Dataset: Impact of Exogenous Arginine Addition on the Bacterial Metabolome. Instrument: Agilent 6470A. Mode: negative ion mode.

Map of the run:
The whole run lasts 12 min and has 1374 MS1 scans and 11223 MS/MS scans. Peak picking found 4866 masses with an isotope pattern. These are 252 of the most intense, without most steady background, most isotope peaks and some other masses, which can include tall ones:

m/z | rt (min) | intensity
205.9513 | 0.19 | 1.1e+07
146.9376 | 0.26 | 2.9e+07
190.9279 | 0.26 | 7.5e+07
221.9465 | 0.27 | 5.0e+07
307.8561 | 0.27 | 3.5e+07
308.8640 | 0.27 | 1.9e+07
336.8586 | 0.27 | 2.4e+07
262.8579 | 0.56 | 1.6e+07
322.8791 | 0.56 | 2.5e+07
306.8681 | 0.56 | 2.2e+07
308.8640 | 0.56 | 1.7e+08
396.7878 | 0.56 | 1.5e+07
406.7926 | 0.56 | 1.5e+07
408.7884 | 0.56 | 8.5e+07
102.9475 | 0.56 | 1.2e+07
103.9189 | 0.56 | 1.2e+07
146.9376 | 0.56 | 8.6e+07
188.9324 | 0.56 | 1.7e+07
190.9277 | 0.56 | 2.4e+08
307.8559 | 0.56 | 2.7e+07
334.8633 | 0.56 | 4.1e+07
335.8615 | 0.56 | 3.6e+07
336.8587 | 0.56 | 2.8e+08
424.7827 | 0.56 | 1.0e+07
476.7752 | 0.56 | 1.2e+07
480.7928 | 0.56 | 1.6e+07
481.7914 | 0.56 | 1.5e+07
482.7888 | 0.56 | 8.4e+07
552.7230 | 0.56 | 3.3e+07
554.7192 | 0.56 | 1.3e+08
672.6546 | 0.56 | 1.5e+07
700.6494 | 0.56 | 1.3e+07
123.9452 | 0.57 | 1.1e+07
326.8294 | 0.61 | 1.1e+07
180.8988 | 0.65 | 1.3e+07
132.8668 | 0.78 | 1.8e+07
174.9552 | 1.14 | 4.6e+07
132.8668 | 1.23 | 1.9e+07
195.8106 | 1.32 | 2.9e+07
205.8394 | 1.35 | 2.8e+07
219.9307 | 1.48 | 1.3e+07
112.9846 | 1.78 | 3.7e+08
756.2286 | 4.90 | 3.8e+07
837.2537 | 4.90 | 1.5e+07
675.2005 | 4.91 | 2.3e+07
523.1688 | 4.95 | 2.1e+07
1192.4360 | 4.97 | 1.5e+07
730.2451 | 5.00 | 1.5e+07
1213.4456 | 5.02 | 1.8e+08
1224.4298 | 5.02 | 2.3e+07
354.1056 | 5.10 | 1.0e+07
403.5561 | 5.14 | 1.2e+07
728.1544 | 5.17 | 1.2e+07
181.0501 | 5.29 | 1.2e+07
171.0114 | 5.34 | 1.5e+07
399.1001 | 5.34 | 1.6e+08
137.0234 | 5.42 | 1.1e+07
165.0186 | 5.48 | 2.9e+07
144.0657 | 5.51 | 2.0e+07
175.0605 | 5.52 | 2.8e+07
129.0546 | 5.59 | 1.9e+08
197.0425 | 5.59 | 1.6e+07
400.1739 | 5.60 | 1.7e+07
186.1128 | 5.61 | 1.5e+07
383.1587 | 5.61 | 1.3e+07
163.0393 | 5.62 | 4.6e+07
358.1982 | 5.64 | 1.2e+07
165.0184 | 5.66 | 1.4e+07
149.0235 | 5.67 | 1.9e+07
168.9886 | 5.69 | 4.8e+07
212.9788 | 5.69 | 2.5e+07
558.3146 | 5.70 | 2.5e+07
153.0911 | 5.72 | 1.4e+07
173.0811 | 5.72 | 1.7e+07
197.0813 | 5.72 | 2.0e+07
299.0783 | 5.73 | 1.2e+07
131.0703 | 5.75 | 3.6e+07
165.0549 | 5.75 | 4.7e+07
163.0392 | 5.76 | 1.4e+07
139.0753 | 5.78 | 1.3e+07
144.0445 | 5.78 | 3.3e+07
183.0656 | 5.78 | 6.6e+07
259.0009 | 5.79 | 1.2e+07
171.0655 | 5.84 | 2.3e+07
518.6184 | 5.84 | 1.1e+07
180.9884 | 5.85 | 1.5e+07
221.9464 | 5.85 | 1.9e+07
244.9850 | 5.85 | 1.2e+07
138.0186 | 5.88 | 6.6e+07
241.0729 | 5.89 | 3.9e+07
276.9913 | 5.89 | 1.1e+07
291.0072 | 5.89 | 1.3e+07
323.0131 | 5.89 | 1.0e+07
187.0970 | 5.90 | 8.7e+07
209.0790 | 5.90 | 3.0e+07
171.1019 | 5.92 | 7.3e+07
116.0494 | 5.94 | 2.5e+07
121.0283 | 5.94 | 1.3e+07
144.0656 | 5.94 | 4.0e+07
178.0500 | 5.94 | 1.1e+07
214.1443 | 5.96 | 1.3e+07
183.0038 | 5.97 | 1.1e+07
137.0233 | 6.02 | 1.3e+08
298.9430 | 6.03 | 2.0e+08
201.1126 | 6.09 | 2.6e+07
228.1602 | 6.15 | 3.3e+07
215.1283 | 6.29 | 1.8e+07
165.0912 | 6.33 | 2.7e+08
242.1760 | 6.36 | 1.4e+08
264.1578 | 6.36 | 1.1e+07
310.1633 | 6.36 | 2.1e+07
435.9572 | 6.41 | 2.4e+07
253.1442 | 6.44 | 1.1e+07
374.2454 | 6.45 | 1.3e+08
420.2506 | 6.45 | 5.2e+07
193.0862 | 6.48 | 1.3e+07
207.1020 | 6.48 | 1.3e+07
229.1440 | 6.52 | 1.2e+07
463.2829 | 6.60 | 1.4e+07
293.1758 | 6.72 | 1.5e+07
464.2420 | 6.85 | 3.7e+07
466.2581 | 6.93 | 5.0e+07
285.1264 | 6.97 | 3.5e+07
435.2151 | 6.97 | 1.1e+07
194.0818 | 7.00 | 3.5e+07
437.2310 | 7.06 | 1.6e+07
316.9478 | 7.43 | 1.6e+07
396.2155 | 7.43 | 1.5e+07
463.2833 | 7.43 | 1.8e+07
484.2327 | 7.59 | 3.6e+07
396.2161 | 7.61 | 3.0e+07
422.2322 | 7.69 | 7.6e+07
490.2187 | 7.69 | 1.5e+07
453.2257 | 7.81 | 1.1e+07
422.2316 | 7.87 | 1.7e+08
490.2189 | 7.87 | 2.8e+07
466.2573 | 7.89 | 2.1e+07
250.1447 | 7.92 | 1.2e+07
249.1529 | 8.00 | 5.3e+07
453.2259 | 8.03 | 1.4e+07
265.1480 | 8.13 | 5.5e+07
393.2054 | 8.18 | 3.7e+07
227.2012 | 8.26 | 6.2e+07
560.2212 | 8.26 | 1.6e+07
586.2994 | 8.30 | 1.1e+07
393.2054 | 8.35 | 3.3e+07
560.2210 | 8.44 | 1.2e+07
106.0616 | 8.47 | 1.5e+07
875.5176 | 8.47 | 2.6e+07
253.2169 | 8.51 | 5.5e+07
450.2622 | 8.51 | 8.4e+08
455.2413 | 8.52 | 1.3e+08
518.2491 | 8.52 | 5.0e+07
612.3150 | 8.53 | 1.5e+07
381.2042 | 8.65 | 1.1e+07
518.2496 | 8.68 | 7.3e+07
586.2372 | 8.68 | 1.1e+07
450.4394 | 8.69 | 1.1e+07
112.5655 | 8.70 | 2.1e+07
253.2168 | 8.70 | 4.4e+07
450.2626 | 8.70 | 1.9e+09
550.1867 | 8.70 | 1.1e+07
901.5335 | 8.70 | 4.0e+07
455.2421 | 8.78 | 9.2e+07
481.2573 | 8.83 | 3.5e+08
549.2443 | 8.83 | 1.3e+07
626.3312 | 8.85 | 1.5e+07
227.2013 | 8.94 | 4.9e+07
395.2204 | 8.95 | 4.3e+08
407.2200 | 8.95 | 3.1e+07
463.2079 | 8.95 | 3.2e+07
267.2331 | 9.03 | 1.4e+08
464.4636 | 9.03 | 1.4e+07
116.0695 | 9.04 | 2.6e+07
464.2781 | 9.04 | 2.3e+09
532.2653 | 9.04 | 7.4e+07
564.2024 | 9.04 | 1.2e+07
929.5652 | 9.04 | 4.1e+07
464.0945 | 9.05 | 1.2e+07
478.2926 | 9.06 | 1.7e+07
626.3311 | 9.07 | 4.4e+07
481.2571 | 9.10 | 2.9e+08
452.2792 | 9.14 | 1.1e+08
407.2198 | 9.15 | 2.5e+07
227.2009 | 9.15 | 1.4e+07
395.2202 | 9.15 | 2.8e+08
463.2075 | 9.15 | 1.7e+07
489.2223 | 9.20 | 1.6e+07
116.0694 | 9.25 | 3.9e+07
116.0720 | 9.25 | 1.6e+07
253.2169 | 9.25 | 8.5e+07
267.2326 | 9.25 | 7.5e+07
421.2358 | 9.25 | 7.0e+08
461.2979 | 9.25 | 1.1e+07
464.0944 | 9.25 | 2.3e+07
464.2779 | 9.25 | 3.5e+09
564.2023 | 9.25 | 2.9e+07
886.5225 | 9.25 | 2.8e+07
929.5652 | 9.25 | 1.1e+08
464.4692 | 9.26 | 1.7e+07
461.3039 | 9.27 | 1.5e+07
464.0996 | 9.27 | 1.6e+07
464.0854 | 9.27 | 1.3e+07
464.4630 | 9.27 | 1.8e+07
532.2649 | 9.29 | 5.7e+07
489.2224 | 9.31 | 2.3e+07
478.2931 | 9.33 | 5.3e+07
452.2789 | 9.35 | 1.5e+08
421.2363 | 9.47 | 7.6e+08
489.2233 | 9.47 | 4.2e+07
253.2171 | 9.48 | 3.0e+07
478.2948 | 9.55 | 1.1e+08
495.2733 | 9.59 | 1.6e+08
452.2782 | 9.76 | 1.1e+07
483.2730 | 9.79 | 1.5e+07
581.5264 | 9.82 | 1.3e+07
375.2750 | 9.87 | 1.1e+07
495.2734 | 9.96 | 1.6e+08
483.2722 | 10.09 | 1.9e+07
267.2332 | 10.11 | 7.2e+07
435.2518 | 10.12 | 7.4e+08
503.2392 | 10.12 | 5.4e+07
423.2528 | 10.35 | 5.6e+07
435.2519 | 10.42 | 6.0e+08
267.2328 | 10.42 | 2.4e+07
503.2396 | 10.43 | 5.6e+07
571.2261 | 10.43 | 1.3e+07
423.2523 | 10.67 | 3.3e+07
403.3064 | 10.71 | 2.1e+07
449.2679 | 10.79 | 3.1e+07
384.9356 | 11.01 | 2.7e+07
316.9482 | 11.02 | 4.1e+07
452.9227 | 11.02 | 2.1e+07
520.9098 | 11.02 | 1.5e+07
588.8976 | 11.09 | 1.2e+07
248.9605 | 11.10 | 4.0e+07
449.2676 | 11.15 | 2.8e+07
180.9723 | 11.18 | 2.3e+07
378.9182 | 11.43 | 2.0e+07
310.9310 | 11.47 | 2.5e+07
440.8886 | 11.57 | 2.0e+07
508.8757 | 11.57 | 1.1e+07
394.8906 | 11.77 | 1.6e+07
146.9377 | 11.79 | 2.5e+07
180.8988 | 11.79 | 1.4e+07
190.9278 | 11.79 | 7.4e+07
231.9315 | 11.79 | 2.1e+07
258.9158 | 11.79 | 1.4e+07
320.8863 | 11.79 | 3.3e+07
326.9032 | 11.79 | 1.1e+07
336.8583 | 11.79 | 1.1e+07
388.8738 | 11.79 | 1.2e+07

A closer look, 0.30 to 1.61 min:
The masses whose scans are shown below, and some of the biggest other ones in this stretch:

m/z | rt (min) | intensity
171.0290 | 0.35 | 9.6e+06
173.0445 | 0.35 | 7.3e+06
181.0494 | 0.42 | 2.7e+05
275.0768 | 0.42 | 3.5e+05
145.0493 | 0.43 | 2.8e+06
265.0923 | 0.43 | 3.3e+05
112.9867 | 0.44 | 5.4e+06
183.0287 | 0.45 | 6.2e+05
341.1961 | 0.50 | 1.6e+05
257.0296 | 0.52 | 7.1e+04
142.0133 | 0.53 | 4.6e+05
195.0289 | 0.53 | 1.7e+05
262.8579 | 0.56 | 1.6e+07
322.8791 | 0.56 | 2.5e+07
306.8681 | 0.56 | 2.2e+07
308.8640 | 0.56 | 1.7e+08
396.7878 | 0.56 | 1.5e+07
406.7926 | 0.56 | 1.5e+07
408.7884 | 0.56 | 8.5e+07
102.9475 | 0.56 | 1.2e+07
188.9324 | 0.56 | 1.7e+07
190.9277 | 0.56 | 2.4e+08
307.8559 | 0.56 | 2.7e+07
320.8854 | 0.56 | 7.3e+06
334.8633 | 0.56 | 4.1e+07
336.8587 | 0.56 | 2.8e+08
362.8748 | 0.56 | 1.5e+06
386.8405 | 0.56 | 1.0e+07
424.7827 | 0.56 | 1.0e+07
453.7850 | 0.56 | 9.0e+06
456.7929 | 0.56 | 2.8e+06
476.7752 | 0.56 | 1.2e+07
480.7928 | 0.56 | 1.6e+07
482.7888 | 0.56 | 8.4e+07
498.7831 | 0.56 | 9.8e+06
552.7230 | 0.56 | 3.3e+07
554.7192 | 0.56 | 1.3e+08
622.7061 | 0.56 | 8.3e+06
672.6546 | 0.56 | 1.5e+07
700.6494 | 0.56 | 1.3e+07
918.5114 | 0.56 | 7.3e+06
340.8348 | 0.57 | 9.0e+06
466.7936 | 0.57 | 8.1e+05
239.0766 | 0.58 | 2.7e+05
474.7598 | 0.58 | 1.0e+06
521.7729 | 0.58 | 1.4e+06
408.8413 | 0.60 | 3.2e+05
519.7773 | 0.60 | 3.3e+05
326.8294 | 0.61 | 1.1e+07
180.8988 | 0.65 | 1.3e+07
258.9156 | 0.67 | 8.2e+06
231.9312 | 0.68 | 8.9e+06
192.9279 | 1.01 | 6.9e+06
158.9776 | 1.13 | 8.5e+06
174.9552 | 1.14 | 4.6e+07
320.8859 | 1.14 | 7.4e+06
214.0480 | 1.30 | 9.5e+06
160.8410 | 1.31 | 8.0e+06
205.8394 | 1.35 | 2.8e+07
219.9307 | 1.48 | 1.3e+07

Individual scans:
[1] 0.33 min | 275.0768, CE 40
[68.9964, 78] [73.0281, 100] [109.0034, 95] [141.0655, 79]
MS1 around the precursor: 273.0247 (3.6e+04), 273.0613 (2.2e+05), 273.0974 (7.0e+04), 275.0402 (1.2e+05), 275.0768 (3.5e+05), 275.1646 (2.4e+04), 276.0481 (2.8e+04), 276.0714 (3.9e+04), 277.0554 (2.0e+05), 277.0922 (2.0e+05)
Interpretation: The ion is C11H15O8-. A better scan would help confirm this. Confidence 0.94.
Peak assignments: 68.9964 C3HO2-; 73.0281 C3H5O2-

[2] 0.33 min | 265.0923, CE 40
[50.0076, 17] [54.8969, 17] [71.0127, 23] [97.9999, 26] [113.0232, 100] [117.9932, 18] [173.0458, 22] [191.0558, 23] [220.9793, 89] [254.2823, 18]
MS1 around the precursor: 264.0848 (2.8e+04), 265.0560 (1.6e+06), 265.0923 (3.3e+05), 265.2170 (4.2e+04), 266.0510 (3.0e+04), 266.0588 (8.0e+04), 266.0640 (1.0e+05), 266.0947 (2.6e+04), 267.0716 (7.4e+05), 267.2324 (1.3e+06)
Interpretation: Ion formula probably C10H17O8-. A better scan would help confirm this. Confidence 0.77. The spectrum may be mixed.
Peak assignments: 71.0127 C3H3O2-; 113.0232 C5H5O3-; 173.0458 C7H9O5- (loss of C3H8O3); 191.0558 C7H11O6- (loss of C3H6O2)

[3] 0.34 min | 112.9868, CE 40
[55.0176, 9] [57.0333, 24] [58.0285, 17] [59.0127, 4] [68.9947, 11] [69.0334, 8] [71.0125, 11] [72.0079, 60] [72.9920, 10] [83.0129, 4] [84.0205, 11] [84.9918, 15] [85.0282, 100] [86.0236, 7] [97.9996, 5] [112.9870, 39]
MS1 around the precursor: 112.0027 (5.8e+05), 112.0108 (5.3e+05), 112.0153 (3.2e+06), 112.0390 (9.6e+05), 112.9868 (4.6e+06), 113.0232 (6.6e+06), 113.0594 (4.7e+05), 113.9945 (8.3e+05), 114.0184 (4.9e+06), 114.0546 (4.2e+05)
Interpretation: Ion formula probably C4HO4-. May be an in-source fragment. Some main peaks are unassigned, so the spectrum may be mixed. The spectrum may be mixed.

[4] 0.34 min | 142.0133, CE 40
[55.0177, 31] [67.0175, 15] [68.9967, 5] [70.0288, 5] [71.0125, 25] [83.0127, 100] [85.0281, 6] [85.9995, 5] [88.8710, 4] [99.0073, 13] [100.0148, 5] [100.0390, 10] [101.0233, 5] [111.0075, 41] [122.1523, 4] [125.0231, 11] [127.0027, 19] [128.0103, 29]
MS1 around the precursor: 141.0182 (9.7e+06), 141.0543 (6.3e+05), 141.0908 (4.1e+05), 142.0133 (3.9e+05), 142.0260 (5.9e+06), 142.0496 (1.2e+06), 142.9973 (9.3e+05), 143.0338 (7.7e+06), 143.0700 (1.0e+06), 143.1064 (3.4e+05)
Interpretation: Formula candidates: C5H4NO4- 0.82. Top candidate: [M-H]- of C5H5NO4. Assuming C5H4NO4-: fragments: 99.0073 C4H3O3-, 83.0127 C4H3O2-, 71.0125 C3H3O2-, 70.0288 C3H4NO-, 68.9967 C3HO2-, 67.0175 C4H3O-, 55.0177 C3H3O-. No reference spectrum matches. The spectrum may be mixed.

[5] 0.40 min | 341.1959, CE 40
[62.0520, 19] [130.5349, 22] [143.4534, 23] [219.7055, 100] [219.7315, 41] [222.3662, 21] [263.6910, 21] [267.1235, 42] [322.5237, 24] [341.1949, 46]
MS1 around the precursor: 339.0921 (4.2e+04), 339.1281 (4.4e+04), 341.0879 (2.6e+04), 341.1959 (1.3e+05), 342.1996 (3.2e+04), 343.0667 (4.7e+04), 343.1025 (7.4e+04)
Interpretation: Ion formula probably C16H28F3O4-. Another ion of the same compound would help confirm this. Some main peaks are unassigned, so the spectrum may be mixed.

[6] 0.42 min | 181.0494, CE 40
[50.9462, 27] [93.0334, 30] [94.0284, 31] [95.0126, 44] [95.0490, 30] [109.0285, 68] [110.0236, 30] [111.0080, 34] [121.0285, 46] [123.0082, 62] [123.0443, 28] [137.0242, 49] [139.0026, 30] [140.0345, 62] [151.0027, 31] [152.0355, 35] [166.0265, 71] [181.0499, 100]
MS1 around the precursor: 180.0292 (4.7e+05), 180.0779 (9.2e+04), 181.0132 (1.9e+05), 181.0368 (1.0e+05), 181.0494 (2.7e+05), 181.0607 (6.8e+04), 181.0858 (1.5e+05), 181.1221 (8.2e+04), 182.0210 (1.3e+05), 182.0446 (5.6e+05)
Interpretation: The ion is C9H9O4-. Confidence 0.97. Class: Benzene and substituted derivatives.
Peak assignments: 93.0334 C6H5O- (loss of C3H4O3); 95.0126 C5H3O2- (loss of C4H6O2); 95.0490 C6H7O- (loss of C3H2O3); 109.0285 C6H5O2- (loss of C3H4O2); 111.0080 C5H3O3- (loss of C4H6O); 121.0285 C7H5O2- (loss of C2H4O2); 123.0443 C7H7O2- (loss of C2H2O2); 137.0242 C7H5O3- (loss of C2H4O); 181.0499 precursor

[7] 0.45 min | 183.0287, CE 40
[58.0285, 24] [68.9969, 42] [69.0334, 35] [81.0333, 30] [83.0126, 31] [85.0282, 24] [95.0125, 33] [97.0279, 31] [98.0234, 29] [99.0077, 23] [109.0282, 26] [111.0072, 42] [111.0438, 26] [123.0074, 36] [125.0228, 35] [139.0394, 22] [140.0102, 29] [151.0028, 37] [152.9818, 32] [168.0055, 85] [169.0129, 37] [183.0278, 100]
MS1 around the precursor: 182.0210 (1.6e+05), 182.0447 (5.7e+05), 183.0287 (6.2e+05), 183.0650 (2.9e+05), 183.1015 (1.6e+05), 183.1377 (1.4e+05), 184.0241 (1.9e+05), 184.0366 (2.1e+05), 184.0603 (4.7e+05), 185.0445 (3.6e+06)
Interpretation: The ion is C8H7O5-. Confidence 0.95.
Peak assignments: 68.9969 C3HO2-; 69.0334 C4H5O-; 81.0333 C5H5O-; 83.0126 C4H3O2-; 85.0282 C4H5O2- (loss of C4H2O3); 95.0125 C5H3O2- (loss of C3H4O3); 97.0279 C5H5O2- (loss of C3H2O3); 99.0077 C4H3O3- (loss of C4H4O2); 109.0282 C6H5O2- (loss of C2H2O3); 111.0072 C5H3O3- (loss of C3H4O2); 111.0438 C6H7O2- (loss of C2O3); 125.0228 C6H5O3- (loss of C2H2O2); 139.0394 C7H7O3- (loss of CO2); 169.0129 C7H5O5- (loss of CH2); 183.0278 precursor

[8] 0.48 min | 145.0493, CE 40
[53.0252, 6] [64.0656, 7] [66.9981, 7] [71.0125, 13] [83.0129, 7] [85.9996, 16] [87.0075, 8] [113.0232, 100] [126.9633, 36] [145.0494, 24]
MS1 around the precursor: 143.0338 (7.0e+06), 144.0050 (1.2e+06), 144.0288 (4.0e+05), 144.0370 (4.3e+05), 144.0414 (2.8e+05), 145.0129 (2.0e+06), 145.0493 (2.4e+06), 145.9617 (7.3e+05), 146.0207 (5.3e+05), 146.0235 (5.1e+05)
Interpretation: The ion is C6H9O4-. Confidence 0.90.
Peak assignments: 71.0125 C3H3O2- (loss of C3H6O2); 83.0129 C4H3O2- (loss of C2H6O2); 87.0075 C3H3O3- (loss of C3H6O); 113.0232 C5H5O3- (loss of CH4O); 145.0494 precursor

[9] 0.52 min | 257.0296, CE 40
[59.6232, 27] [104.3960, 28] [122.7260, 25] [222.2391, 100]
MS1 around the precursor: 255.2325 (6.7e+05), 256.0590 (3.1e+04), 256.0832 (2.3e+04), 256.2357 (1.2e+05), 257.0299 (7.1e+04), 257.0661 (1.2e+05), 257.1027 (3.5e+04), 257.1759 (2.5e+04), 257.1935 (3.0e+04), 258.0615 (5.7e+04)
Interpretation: Ion formula probably C10H9O8-. Another ion of the same compound would help confirm this. Some main peaks are unassigned, so the spectrum may be mixed. The spectrum may be mixed.

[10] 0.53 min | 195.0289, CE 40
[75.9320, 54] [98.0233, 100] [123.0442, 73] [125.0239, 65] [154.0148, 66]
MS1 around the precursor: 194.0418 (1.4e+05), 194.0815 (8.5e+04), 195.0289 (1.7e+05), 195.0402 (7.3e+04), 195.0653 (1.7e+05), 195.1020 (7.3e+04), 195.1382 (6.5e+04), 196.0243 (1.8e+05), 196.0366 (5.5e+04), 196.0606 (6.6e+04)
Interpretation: Ion formula probably C9H7O5-. The spectrum may be mixed.

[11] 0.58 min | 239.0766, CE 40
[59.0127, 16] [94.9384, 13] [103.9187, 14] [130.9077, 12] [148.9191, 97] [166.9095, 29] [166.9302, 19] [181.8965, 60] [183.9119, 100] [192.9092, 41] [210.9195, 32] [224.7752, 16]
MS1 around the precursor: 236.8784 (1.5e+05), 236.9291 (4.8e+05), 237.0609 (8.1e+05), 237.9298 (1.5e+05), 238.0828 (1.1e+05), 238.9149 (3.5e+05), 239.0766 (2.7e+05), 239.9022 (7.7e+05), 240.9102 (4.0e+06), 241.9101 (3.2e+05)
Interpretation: No formula scored well. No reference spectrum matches. The spectrum may be mixed.

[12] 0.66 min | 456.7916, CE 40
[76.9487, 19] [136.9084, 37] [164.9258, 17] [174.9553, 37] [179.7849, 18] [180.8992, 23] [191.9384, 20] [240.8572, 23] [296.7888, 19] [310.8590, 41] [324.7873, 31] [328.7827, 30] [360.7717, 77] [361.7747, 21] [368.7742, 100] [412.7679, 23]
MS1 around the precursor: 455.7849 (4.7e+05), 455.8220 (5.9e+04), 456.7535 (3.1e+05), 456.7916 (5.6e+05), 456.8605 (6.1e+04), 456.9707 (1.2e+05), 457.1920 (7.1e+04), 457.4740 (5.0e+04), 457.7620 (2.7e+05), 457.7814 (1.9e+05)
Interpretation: Likely inorganic or metal-containing ion. Confidence 0.65. The spectrum may be mixed.

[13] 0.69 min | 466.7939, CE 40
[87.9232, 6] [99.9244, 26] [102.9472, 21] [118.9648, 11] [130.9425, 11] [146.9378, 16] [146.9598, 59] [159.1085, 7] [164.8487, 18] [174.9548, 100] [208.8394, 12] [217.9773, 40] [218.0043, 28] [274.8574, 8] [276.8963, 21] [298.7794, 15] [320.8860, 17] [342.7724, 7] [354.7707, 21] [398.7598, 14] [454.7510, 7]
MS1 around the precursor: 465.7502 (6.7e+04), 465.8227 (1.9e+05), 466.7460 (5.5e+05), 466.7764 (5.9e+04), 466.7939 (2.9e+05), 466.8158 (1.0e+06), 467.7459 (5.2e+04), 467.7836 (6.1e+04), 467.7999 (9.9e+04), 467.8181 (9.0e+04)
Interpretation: Likely inorganic or metal-containing ion. Confidence 0.80. The spectrum may be mixed.

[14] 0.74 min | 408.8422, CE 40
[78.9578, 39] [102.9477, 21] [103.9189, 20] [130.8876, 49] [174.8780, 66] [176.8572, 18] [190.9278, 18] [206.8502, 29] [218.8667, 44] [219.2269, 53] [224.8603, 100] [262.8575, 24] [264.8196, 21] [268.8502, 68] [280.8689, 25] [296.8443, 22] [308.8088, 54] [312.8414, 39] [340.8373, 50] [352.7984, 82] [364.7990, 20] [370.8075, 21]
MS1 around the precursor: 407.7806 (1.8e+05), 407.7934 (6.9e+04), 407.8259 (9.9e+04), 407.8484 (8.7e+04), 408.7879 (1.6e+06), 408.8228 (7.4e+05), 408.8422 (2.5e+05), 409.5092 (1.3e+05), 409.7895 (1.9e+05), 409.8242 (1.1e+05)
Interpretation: Likely inorganic or metal-containing ion. Confidence 0.80. The spectrum may be mixed.

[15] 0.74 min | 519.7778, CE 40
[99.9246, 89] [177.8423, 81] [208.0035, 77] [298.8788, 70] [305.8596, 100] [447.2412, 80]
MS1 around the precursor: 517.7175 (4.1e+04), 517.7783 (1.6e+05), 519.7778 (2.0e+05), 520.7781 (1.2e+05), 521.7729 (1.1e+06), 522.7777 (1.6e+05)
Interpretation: Likely inorganic or metal-containing ion. Confidence 0.65.

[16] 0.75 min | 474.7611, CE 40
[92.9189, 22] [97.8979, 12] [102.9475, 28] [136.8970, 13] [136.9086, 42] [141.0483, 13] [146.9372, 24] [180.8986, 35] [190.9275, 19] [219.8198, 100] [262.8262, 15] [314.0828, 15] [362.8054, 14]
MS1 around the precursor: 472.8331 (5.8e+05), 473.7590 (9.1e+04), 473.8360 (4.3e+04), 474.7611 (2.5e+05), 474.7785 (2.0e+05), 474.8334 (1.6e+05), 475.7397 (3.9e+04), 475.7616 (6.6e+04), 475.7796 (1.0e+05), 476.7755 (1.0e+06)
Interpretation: Likely inorganic or metal-containing ion. Confidence 0.65. The spectrum may be mixed.

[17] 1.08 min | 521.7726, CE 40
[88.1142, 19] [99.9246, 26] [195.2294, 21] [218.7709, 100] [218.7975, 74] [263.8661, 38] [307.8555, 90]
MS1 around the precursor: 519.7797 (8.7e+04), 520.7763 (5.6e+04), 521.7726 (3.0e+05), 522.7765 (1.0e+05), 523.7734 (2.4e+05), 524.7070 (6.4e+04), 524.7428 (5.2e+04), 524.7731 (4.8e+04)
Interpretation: Likely inorganic or metal-containing ion. Confidence 0.80.

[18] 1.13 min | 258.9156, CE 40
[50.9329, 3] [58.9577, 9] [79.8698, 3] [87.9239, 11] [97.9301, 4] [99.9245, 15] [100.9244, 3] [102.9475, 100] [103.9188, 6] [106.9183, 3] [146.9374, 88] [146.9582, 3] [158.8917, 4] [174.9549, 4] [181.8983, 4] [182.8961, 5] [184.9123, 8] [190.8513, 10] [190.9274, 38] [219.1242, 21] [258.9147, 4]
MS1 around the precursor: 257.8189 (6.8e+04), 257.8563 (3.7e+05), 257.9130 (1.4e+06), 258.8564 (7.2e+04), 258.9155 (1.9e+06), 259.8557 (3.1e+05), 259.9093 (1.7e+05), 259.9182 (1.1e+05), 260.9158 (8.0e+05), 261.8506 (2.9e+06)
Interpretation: Likely inorganic or metal-containing ion. Confidence 0.80.

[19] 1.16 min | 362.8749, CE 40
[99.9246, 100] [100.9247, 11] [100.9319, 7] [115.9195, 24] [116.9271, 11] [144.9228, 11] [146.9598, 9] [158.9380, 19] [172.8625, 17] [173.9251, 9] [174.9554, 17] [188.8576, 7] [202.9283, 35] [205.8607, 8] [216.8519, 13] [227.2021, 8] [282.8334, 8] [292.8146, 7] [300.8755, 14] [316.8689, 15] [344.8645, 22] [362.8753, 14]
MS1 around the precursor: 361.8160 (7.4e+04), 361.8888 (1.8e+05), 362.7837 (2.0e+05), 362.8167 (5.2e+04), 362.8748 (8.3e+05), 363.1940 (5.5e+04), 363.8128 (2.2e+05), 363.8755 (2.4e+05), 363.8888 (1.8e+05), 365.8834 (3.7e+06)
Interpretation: Likely inorganic or metal-containing ion. Confidence 0.80.

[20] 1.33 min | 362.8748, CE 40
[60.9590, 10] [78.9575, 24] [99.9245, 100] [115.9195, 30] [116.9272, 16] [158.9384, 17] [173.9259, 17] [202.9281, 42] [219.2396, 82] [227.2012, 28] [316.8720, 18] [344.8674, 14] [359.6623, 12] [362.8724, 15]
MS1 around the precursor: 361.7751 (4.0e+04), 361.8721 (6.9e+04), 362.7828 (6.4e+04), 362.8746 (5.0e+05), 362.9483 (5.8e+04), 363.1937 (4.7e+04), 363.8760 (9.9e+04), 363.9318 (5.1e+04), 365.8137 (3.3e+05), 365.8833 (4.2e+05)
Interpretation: Likely inorganic or metal-containing ion. Confidence 0.80.

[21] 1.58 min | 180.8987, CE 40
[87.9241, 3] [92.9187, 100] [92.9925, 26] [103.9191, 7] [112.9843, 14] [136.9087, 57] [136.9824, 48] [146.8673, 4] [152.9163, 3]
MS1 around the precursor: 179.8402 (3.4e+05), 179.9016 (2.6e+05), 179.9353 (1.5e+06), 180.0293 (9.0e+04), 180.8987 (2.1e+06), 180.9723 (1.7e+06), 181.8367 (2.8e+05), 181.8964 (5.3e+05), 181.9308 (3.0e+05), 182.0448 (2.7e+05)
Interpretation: Likely inorganic or metal-containing ion. Confidence 0.80.

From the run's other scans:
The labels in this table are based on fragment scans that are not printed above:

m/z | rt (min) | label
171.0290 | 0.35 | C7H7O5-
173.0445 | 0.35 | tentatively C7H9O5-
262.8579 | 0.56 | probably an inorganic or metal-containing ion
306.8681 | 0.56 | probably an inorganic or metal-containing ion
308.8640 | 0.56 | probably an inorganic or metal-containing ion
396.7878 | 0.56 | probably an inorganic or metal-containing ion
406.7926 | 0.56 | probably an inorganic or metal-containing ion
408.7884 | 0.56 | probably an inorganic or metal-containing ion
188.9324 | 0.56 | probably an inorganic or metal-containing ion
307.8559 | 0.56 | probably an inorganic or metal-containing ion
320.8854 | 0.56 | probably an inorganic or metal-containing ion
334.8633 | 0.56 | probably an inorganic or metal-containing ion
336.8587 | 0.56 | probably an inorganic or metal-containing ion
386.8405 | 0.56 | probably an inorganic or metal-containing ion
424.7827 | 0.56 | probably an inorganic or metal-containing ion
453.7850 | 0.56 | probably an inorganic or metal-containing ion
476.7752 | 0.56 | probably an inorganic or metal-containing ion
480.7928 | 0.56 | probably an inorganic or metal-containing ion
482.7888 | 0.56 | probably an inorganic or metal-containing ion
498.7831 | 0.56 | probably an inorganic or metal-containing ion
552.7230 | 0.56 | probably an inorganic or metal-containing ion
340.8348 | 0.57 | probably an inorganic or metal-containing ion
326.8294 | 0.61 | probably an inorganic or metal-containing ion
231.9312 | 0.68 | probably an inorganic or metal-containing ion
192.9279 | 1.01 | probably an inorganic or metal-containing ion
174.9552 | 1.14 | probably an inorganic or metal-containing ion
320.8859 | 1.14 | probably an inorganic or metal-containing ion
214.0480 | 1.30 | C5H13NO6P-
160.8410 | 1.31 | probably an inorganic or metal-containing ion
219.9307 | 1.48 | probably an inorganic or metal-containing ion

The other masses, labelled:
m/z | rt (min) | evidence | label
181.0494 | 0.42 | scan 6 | C9H9O4-
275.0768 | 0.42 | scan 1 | probably C11H15O8-
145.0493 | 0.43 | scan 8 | C6H9O4-
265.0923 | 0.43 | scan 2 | tentatively C10H17O8- (the spectrum may be mixed)
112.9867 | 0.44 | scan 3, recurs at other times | tentatively C4HO4- (the spectrum may be mixed) (perhaps background, or a peak's tail)
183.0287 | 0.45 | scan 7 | C8H7O5-
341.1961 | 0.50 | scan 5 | tentatively C16H28F3O4- (the spectrum may be mixed)
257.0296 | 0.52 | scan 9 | tentatively C10H9O8- (the spectrum may be mixed)
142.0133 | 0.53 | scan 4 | unknown
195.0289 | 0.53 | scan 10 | tentatively C9H7O5- (the spectrum may be mixed)
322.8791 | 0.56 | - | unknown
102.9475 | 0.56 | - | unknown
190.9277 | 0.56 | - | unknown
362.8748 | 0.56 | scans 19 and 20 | probably an inorganic or metal-containing ion
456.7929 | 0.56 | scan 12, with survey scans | probably an isotope peak of 454.7931
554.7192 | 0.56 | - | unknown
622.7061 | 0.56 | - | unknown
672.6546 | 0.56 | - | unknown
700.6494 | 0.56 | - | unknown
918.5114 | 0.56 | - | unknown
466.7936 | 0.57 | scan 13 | probably an inorganic or metal-containing ion
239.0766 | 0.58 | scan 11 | unknown
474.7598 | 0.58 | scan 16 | probably an inorganic or metal-containing ion
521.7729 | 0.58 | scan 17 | probably an inorganic or metal-containing ion
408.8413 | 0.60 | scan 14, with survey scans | probably an isotope peak of 406.8459
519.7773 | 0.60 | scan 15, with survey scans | probably an isotope peak of 517.7786
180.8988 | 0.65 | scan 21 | probably an inorganic or metal-containing ion
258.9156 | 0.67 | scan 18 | probably an inorganic or metal-containing ion
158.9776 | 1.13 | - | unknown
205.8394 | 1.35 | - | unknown